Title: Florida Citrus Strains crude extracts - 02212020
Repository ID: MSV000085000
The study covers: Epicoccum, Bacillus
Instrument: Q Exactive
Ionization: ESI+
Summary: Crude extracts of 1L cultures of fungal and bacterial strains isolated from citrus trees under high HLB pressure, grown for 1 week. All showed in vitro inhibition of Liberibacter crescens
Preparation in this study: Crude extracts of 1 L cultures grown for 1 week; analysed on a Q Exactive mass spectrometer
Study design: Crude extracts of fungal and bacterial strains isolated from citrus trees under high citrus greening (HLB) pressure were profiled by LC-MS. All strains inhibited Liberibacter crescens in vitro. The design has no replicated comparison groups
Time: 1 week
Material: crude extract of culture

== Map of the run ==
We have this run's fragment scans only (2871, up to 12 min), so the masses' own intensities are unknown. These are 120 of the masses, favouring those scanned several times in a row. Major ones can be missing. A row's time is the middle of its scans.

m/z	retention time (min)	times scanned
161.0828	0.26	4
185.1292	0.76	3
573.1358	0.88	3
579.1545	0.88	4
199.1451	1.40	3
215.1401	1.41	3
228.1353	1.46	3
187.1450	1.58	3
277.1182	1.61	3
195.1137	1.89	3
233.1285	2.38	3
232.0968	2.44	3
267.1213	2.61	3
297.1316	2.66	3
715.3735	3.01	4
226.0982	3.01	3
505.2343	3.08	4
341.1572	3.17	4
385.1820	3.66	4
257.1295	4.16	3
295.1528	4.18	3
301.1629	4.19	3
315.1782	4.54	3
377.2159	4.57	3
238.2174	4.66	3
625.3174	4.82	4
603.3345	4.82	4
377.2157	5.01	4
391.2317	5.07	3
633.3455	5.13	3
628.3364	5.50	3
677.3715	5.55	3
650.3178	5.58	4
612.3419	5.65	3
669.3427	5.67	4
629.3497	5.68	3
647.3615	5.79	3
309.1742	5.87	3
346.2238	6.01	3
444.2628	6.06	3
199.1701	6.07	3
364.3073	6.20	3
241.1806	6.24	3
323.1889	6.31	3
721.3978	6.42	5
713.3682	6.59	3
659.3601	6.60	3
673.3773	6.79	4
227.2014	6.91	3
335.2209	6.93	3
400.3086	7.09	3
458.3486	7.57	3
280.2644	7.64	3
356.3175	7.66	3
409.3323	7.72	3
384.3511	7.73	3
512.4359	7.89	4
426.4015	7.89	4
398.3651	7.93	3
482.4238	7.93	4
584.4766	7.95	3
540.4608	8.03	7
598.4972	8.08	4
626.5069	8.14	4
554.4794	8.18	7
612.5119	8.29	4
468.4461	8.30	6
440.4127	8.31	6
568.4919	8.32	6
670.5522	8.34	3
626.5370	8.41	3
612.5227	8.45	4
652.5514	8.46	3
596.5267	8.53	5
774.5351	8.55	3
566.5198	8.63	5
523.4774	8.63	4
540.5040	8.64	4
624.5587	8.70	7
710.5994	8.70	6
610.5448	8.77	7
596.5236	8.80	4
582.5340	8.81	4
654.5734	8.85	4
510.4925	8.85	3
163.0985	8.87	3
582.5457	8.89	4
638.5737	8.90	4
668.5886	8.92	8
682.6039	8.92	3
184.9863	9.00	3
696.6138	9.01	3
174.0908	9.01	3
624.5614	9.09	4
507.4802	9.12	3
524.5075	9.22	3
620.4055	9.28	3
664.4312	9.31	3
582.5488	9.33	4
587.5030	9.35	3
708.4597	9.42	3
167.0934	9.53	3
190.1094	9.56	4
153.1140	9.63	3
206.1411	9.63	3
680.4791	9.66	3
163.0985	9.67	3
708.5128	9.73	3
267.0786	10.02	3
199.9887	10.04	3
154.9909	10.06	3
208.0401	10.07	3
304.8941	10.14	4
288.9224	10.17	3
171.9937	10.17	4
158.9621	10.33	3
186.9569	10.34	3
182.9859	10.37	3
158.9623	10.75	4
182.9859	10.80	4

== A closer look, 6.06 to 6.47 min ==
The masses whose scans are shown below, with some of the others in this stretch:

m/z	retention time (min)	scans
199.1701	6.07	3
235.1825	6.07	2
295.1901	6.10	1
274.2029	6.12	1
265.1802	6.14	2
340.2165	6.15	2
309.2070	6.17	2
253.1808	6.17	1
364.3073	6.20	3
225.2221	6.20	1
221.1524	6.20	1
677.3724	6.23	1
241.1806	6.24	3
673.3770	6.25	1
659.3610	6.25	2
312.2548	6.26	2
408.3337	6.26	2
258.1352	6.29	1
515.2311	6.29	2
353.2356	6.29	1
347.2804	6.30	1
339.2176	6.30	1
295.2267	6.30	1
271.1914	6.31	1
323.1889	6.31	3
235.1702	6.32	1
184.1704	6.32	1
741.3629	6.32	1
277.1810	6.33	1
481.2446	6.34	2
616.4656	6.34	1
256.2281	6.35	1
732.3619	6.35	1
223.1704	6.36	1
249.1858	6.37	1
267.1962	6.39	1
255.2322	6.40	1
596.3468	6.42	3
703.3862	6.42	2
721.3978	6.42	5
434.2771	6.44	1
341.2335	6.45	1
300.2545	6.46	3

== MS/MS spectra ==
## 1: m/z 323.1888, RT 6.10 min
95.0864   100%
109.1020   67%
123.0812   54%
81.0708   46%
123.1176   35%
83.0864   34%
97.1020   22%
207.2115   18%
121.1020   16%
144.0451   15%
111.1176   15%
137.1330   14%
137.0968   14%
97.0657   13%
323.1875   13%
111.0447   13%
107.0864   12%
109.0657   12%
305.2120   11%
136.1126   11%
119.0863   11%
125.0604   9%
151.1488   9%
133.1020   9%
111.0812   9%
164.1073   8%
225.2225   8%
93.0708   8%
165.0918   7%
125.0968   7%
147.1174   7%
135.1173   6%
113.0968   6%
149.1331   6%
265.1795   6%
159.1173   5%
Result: By mass alone: 159.1173 C12H15+, 151.1488 C11H19+, 149.1331 C11H17+, 147.1174 C11H15+, 137.1330 C10H17+, 137.0968 C9H13O+, 136.1126 C9H14N+, 135.1173 C10H15+, 133.1020 C10H13+, 125.0968 C8H13O+, 123.1176 C9H15+, 123.0812 C8H11O+, 121.1020 C9H13+, 119.0863 C9H11+, 113.0968 C7H13O+, 111.1176 C8H15+, 111.0812 C7H11O+, 111.0447 C6H7O2+, 109.1020 C8H13+, 109.0657 C7H9O+, 107.0864 C8H11+, 97.1020 C7H13+, 97.0657 C6H9O+, 95.0864 C7H11+, 93.0708 C7H9+, 83.0864 C6H11+, 81.0708 C6H9+.

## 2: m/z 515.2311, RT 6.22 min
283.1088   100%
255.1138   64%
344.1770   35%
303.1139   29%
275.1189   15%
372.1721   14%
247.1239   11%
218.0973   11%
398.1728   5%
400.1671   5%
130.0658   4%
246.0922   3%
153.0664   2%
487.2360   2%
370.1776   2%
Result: C29H31N4O5+; most likely C29H30N4O5 as [M+H]+. No structure assigned.
Peaks:
  218.0973: C16H12N+
  247.1239: C17H15N2+
  255.1138: C15H15N2O2+
  275.1189: C18H15N2O+
  283.1088: C16H15N2O3+
  303.1139: C19H15N2O2+
  344.1770: C22H22N3O+
  372.1721: C23H22N3O2+
  398.1728: C21H24N3O5+
  400.1671: C24H22N3O3+

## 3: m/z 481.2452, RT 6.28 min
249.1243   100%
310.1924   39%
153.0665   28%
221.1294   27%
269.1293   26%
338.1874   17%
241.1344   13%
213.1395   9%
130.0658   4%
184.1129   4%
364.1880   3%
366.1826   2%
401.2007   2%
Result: C26H33N4O5+; most likely C26H32N4O5 as [M+H]+. No structure assigned. Class: Carboxylic acids and derivatives.
Peaks:
  130.0658: C9H8N+
  153.0665: C7H9N2O2+
  213.1395: C14H17N2+
  221.1294: C12H17N2O2+
  241.1344: C15H17N2O+
  249.1243: C13H17N2O3+
  269.1293: C16H17N2O2+
  310.1924: C19H24N3O+
  338.1874: C20H24N3O2+

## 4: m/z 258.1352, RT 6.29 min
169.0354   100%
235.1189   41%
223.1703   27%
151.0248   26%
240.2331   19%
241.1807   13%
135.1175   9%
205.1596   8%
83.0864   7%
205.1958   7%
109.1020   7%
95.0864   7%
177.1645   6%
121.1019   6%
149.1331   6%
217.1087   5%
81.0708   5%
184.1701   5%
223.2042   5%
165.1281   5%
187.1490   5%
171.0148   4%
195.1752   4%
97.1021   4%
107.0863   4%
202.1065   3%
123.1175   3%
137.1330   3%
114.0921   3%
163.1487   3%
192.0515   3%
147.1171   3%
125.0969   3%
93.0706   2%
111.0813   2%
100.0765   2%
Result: By mass alone: 121.1019 C9H13+, 109.1020 C8H13+, 95.0864 C7H11+, 83.0864 C6H11+, 81.0708 C6H9+.

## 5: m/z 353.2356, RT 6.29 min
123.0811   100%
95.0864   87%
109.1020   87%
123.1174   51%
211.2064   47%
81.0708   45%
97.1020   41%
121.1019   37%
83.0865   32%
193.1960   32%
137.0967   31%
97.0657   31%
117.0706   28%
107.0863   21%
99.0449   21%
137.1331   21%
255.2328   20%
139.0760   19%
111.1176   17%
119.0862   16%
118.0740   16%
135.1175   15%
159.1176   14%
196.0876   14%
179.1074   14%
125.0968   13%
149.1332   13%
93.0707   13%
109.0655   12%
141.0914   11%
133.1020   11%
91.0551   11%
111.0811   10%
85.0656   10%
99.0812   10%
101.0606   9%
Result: Ranked ion formulas (unconfirmed): C21H29N4O+ 0.10. By mass alone: 159.1176 C12H15+, 149.1332 C11H17+, 141.0914 C8H13O2+, 137.1331 C10H17+, 137.0967 C9H13O+, 135.1175 C10H15+, 133.1020 C10H13+, 125.0968 C8H13O+, 123.1174 C9H15+, 123.0811 C8H11O+, 121.1019 C9H13+, 119.0862 C9H11+, 117.0706 C9H9+, 111.1176 C8H15+, 111.0811 C7H11O+, 109.1020 C8H13+, 109.0655 C7H9O+, 107.0863 C8H11+, 101.0606 C5H9O2+, 99.0812 C6H11O+, 99.0449 C5H7O2+, 97.1020 C7H13+, 97.0657 C6H9O+, 95.0864 C7H11+, 93.0707 C7H9+, 91.0551 C7H7+, 85.0656 C5H9O+, 83.0865 C6H11+, 81.0708 C6H9+.

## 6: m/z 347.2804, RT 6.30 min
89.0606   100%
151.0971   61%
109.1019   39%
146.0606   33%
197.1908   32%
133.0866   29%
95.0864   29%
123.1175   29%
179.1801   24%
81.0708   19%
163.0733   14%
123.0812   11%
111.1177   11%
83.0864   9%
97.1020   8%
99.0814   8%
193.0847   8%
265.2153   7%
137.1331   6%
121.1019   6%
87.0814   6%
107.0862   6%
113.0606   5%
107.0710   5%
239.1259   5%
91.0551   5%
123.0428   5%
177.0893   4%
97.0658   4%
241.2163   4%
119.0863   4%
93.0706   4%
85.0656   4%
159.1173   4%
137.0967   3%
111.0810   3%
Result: Ion formula probably C19H39O5+.
Peaks:
  81.0708: C6H9+
  83.0864: C6H11+
  87.0814: C5H11O+
  91.0551: C7H7+
  95.0864: C7H11+
  97.0658: C6H9O+
  97.1020: C7H13+
  99.0814: C6H11O+
  107.0710: C4H11O3+
  107.0862: C8H11+
  109.1019: C8H13+
  111.1177: C8H15+
  113.0606: C6H9O2+
  121.1019: C9H13+
  123.0812: C8H11O+
  123.1175: C9H15+
  137.1331: C10H17+
  151.0971: C6H15O4+
  179.1801: C13H23+
  197.1908: C13H25O+

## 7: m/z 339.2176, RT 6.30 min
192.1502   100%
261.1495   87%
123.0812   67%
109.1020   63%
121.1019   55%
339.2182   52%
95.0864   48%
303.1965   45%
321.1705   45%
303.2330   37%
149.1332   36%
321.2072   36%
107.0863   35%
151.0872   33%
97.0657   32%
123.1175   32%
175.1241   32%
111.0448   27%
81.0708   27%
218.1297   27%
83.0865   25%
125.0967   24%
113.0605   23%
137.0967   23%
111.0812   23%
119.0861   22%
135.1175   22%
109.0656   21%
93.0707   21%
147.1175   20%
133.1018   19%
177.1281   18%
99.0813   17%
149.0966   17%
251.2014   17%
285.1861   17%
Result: Ion formula C19H31O5+; adduct and structure open.
Peaks:
  81.0708: C6H9+
  83.0865: C6H11+
  93.0707: C7H9+
  95.0864: C7H11+
  97.0657: C6H9O+
  99.0813: C6H11O+
  107.0863: C8H11+
  109.0656: C7H9O+
  109.1020: C8H13+
  111.0448: C6H7O2+
  111.0812: C7H11O+
  113.0605: C6H9O2+
  119.0861: C9H11+
  121.1019: C9H13+
  123.0812: C8H11O+
  123.1175: C9H15+
  125.0967: C8H13O+
  133.1018: C10H13+
  135.1175: C10H15+
  137.0967: C9H13O+
  147.1175: C11H15+
  149.0966: C10H13O+
  149.1332: C11H17+
  177.1281: C12H17O+
  251.2014: C16H27O2+
  261.1495: C16H21O3+
  285.1861: C19H25O2+
  303.1965: C19H27O3+
  321.2072: C19H29O4+
  339.2182: C19H31O5+ precursor

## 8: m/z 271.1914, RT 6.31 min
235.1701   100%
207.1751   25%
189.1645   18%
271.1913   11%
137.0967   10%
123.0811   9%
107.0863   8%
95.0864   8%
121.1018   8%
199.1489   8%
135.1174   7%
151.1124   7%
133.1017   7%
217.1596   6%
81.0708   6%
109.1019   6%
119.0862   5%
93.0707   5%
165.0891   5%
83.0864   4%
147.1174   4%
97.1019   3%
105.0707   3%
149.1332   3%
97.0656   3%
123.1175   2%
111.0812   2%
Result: Tentatively the lipid FA 15:2;O2 (C15H26O4, [M+H]+).
Peaks:
  81.0708: C6H9+
  83.0864: C6H11+
  93.0707: C7H9+
  95.0864: C7H11+
  107.0863: C8H11+
  109.1019: C8H13+
  119.0862: C9H11+
  121.1018: C9H13+
  123.0811: C8H11O+
  133.1017: C10H13+
  135.1174: C10H15+
  137.0967: C9H13O+
  147.1174: C11H15+
  151.1124: C10H15O+
  189.1645: C14H21+
  199.1489: C15H19+
  207.1751: C14H23O+
  217.1596: C15H21O+
  235.1701: C15H23O2+
  271.1913: C15H27O4+ precursor

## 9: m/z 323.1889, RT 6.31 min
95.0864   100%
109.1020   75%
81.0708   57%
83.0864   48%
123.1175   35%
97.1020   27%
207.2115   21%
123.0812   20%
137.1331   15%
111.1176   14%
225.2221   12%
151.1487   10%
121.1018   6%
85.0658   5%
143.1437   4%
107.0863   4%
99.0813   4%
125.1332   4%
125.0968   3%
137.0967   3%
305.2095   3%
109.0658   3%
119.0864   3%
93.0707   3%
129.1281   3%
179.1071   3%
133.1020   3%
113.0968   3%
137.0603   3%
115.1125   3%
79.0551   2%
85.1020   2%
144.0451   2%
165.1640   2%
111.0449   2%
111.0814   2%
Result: Ranked ion formulas (unconfirmed): C15H31O5S+ 0.11; C18H28ClN2O+ 0.11. By mass alone: 151.1487 C11H19+, 137.1331 C10H17+, 123.1175 C9H15+, 123.0812 C8H11O+, 121.1018 C9H13+, 111.1176 C8H15+, 109.1020 C8H13+, 97.1020 C7H13+, 95.0864 C7H11+, 83.0864 C6H11+, 81.0708 C6H9+.

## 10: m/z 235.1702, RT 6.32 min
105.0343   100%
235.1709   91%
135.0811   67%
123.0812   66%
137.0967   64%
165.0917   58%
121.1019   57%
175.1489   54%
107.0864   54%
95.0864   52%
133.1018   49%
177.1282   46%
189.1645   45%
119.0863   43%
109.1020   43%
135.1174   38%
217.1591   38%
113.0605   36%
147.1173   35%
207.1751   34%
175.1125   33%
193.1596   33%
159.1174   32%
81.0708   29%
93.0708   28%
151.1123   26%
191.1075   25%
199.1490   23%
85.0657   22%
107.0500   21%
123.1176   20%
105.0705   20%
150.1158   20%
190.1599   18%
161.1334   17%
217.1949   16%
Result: Elutes with scan 8, and together they fit one molecule, C15H26O4, as [M+H]+ there and [M+H-2H2O]+ here. The ion is then C15H23O2+.
Peaks:
  81.0708: C6H9+
  85.0657: C5H9O+
  93.0708: C7H9+
  95.0864: C7H11+
  105.0343: C7H5O+
  105.0705: C8H9+
  107.0500: C7H7O+
  107.0864: C8H11+
  109.1020: C8H13+
  113.0605: C6H9O2+
  119.0863: C9H11+
  121.1019: C9H13+
  123.0812: C8H11O+
  123.1176: C9H15+
  133.1018: C10H13+
  135.0811: C9H11O+
  135.1174: C10H15+
  137.0967: C9H13O+
  147.1173: C11H15+
  151.1123: C10H15O+
  159.1174: C12H15+
  161.1334: C12H17+
  165.0917: C10H13O2+
  175.1125: C12H15O+
  175.1489: C13H19+
  177.1282: C12H17O+
  189.1645: C14H21+
  191.1075: C12H15O2+
  193.1596: C13H21O+
  199.1490: C15H19+
  207.1751: C14H23O+
  217.1591: C15H21O+
  235.1709: C15H23O2+ precursor

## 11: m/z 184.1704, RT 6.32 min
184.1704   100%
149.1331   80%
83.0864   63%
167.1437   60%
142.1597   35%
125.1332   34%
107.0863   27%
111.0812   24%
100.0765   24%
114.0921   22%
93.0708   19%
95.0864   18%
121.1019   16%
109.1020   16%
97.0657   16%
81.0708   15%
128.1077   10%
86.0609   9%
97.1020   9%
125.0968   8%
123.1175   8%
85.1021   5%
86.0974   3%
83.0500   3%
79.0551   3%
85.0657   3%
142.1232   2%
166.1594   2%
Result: Ion formula C11H22NO+; adduct and structure open.
Peaks:
  81.0708: C6H9+
  83.0864: C6H11+
  85.1021: C6H13+
  86.0609: C4H8NO+
  93.0708: C7H9+
  95.0864: C7H11+
  97.0657: C6H9O+
  97.1020: C7H13+
  100.0765: C5H10NO+
  107.0863: C8H11+
  109.1020: C8H13+
  111.0812: C7H11O+
  114.0921: C6H12NO+
  121.1019: C9H13+
  123.1175: C9H15+
  125.0968: C8H13O+
  125.1332: C9H17+
  128.1077: C7H14NO+
  142.1597: C9H20N+
  149.1331: C11H17+
  167.1437: C11H19O+
  184.1704: C11H22NO+ precursor
Ranked candidates for C11H23NO2 [M+H-H2O]+:
  3-hydroxyundecanamide, CCCCCCCCC(O)CC(N)=O: 0.05
  none of these: 0.95

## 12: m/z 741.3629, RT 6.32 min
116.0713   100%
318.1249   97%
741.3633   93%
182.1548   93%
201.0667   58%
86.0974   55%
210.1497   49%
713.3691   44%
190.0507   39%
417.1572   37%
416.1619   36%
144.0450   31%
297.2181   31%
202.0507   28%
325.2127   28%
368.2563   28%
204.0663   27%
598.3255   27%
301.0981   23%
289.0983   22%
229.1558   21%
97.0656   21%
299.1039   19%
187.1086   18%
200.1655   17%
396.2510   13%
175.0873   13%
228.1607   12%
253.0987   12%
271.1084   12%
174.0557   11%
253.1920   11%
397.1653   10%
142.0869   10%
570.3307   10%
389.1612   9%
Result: Mass differences fit CO to 713.3691. By mass alone: 142.0869 C7H12NO2+, 116.0713 C5H10NO2+, 97.0656 C6H9O+, 86.0974 C5H12N+. Possible markers: 86.0974 (leucine or isoleucine immonium).

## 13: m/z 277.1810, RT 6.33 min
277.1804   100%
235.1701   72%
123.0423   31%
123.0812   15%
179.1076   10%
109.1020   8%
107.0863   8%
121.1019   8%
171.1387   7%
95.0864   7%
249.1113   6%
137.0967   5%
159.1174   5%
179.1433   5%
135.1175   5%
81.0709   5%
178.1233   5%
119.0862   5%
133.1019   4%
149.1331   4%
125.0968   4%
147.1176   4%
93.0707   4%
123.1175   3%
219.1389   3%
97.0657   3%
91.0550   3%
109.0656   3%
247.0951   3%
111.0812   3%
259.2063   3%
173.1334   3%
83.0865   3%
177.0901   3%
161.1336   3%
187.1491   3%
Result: Ion formula C17H25O3+; adduct and structure open.
Peaks:
  81.0709: C6H9+
  91.0550: C7H7+
  93.0707: C7H9+
  95.0864: C7H11+
  97.0657: C6H9O+
  107.0863: C8H11+
  109.0656: C7H9O+
  109.1020: C8H13+
  119.0862: C9H11+
  121.1019: C9H13+
  123.0812: C8H11O+
  123.1175: C9H15+
  125.0968: C8H13O+
  133.1019: C10H13+
  135.1175: C10H15+
  137.0967: C9H13O+
  147.1176: C11H15+
  149.1331: C11H17+
  159.1174: C12H15+
  171.1387: C10H19O2+
  179.1076: C11H15O2+
  179.1433: C12H19O+
  219.1389: C14H19O2+
  235.1701: C15H23O2+
  277.1804: C17H25O3+ precursor

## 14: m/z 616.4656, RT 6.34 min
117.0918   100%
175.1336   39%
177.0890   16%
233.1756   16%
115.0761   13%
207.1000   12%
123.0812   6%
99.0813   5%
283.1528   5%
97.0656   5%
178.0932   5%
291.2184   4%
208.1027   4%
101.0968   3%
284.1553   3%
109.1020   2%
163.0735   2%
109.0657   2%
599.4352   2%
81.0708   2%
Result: PPG (10), CC(O)COC(C)COC(C)COC(C)COC(C)COC(C)COC(C)COC(C)COC(C)COC(C)CO or a close isomer (C30H62O11, [M+NH4]+). Class: Organooxygen compounds.
Peaks:
  97.0656: C6H9O+
  99.0813: C6H11O+
  115.0761: C6H11O2+
  117.0918: C6H13O2+
  123.0812: C8H11O+
  175.1336: C9H19O3+
  233.1756: C12H25O4+
Ranked candidates for C30H62O11 [M+NH4]+:
  PPG (10), CC(O)COC(C)COC(C)COC(C)COC(C)COC(C)COC(C)COC(C)COC(C)COC(C)CO: 0.46
  CC(O)COC(C)COC(C)COC(C)COC(C)COCC(C)OCC(C)OCC(C)OCC(C)OCC(C)O: 0.10
  none of these: 0.44

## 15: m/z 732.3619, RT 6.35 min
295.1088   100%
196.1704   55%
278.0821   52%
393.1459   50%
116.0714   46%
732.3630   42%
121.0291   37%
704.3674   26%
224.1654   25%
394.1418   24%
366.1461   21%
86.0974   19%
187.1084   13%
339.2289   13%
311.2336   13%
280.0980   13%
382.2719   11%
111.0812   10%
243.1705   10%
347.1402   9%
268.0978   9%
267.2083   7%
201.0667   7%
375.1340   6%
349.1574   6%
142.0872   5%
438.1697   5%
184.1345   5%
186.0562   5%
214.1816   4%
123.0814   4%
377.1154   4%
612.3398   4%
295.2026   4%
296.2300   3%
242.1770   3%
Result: Mass differences fit CO to 704.3674. By mass alone: 116.0714 C5H10NO2+, 111.0812 C7H11O+, 86.0974 C5H12N+. Possible markers: 86.0974 (leucine or isoleucine immonium).

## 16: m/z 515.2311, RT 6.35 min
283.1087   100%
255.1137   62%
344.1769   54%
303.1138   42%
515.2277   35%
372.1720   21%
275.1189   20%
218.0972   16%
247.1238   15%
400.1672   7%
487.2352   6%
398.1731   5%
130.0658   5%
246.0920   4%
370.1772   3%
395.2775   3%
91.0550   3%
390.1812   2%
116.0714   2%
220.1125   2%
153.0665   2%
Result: C29H31N4O5+; most likely C29H30N4O5 as [M+H]+. No structure assigned. Class: Carboxylic acids and derivatives.
Peaks:
  130.0658: C9H8N+
  218.0972: C16H12N+
  247.1238: C17H15N2+
  255.1137: C15H15N2O2+
  275.1189: C18H15N2O+
  283.1087: C16H15N2O3+
  303.1138: C19H15N2O2+
  344.1769: C22H22N3O+
  372.1720: C23H22N3O2+
  398.1731: C21H24N3O5+
  400.1672: C24H22N3O3+
  487.2352: C28H31N4O4+
  515.2277: C29H31N4O5+ precursor

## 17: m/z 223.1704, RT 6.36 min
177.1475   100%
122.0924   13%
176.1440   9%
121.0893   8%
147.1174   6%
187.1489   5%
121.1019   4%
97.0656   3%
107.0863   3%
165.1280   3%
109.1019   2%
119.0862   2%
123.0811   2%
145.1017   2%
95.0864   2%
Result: Ion formula probably C14H23O2+. Much of the strong signal is not assigned to this ion.

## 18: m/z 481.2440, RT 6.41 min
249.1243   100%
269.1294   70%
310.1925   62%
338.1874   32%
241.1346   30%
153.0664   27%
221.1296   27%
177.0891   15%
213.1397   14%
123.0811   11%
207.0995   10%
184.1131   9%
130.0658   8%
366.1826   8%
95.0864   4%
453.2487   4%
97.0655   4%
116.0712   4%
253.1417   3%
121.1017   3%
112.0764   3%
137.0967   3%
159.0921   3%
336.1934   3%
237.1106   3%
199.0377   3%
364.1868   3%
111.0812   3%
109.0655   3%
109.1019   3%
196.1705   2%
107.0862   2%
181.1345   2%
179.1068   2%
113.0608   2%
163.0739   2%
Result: C26H33N4O5+; most likely C26H32N4O5 as [M+H]+. No structure assigned.
Peaks:
  95.0864: C7H11+
  123.0811: C8H11O+
  130.0658: C9H8N+
  153.0664: C7H9N2O2+
  184.1131: C13H14N+
  207.0995: C7H15N2O5+
  213.1397: C14H17N2+
  221.1296: C12H17N2O2+
  241.1346: C15H17N2O+
  249.1243: C13H17N2O3+
  269.1294: C16H17N2O2+
  310.1925: C19H24N3O+
  338.1874: C20H24N3O2+
  366.1826: C21H24N3O3+

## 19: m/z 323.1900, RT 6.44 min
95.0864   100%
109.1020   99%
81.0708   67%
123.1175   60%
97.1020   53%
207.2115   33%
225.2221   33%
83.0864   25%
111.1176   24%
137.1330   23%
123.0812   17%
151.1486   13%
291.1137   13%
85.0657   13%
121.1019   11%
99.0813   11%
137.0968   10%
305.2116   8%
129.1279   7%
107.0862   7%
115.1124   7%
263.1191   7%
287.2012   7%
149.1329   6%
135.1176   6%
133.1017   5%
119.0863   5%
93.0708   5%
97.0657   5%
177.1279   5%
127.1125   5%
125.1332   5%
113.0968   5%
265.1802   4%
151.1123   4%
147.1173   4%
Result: Ranked ion formulas (unconfirmed): C15H31O5S+ 0.79. Top candidate: [M+H]+ of C15H30O5S. If C15H31O5S+: peaks explained: 225.2221 C15H29O+, 177.1279 C12H17O+, 151.1486 C11H19+, 151.1123 C10H15O+, 149.1329 C11H17+, 137.1330 C10H17+, 137.0968 C9H13O+, 135.1176 C10H15+, 133.1017 C10H13+, 129.1279 C8H17O+, 127.1125 C8H15O+, 125.1332 C9H17+, 123.1175 C9H15+, 123.0812 C8H11O+, 121.1019 C9H13+, 119.0863 C9H11+, 115.1124 C7H15O+, 113.0968 C7H13O+, 111.1176 C8H15+, 109.1020 C8H13+, 107.0862 C8H11+, 99.0813 C6H11O+, 97.1020 C7H13+, 97.0657 C6H9O+, 95.0864 C7H11+, 93.0708 C7H9+, 85.0657 C5H9O+, 83.0864 C6H11+, 81.0708 C6H9+.

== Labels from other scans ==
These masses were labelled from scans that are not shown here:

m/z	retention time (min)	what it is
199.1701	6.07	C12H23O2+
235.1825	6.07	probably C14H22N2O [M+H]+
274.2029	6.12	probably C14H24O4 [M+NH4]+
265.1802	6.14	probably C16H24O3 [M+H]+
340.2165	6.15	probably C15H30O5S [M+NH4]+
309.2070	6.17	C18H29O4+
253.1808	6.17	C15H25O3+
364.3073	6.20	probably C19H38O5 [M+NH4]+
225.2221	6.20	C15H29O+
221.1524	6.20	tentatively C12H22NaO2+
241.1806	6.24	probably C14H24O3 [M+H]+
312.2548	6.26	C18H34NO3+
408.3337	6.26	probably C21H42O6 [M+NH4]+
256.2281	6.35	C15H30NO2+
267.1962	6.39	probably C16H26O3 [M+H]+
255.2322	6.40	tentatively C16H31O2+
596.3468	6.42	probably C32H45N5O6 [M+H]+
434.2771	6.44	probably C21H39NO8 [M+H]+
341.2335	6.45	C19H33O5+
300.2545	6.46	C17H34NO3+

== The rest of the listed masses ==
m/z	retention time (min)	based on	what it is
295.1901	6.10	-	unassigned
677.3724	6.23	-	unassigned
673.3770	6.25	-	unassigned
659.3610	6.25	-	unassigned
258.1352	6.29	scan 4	unassigned
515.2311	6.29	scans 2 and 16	probably C29H30N4O5 [M+H]+
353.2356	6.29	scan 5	unassigned
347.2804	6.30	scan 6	tentatively C19H39O5+
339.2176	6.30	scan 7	C19H31O5+
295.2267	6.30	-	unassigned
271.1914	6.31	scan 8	tentatively FA 15:2;O2, C15H26O4 [M+H]+
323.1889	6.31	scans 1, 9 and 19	unassigned
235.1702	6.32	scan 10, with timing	probably [M+H-2H2O]+ of the molecule that gives 271.1914 (tentatively FA 15:2;O2)
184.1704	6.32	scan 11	C11H22NO+
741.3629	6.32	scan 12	unassigned
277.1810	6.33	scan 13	C17H25O3+
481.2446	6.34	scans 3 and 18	probably C26H32N4O5 [M+H]+
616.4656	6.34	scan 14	PPG (10) or an isomer, C30H62O11 [M+NH4]+, usually a lab contaminant
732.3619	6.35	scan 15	unassigned
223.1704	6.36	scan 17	tentatively C14H23O2+ (the spectrum may be mixed)
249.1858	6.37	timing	probably [M+H-H2O]+ of the molecule that gives 267.1962 (C16H26O3)
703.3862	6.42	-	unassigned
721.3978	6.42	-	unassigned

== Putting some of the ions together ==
- At 6.31 min, 2 masses probably come from one molecule, tentatively FA 15:2;O2 (C15H26O4): 271.1914 [M+H]+ and 235.1702 [M+H-2H2O]+.
- At 6.39 min, 2 masses probably come from one molecule, C16H26O3: 267.1962 [M+H]+ and 249.1858 [M+H-H2O]+.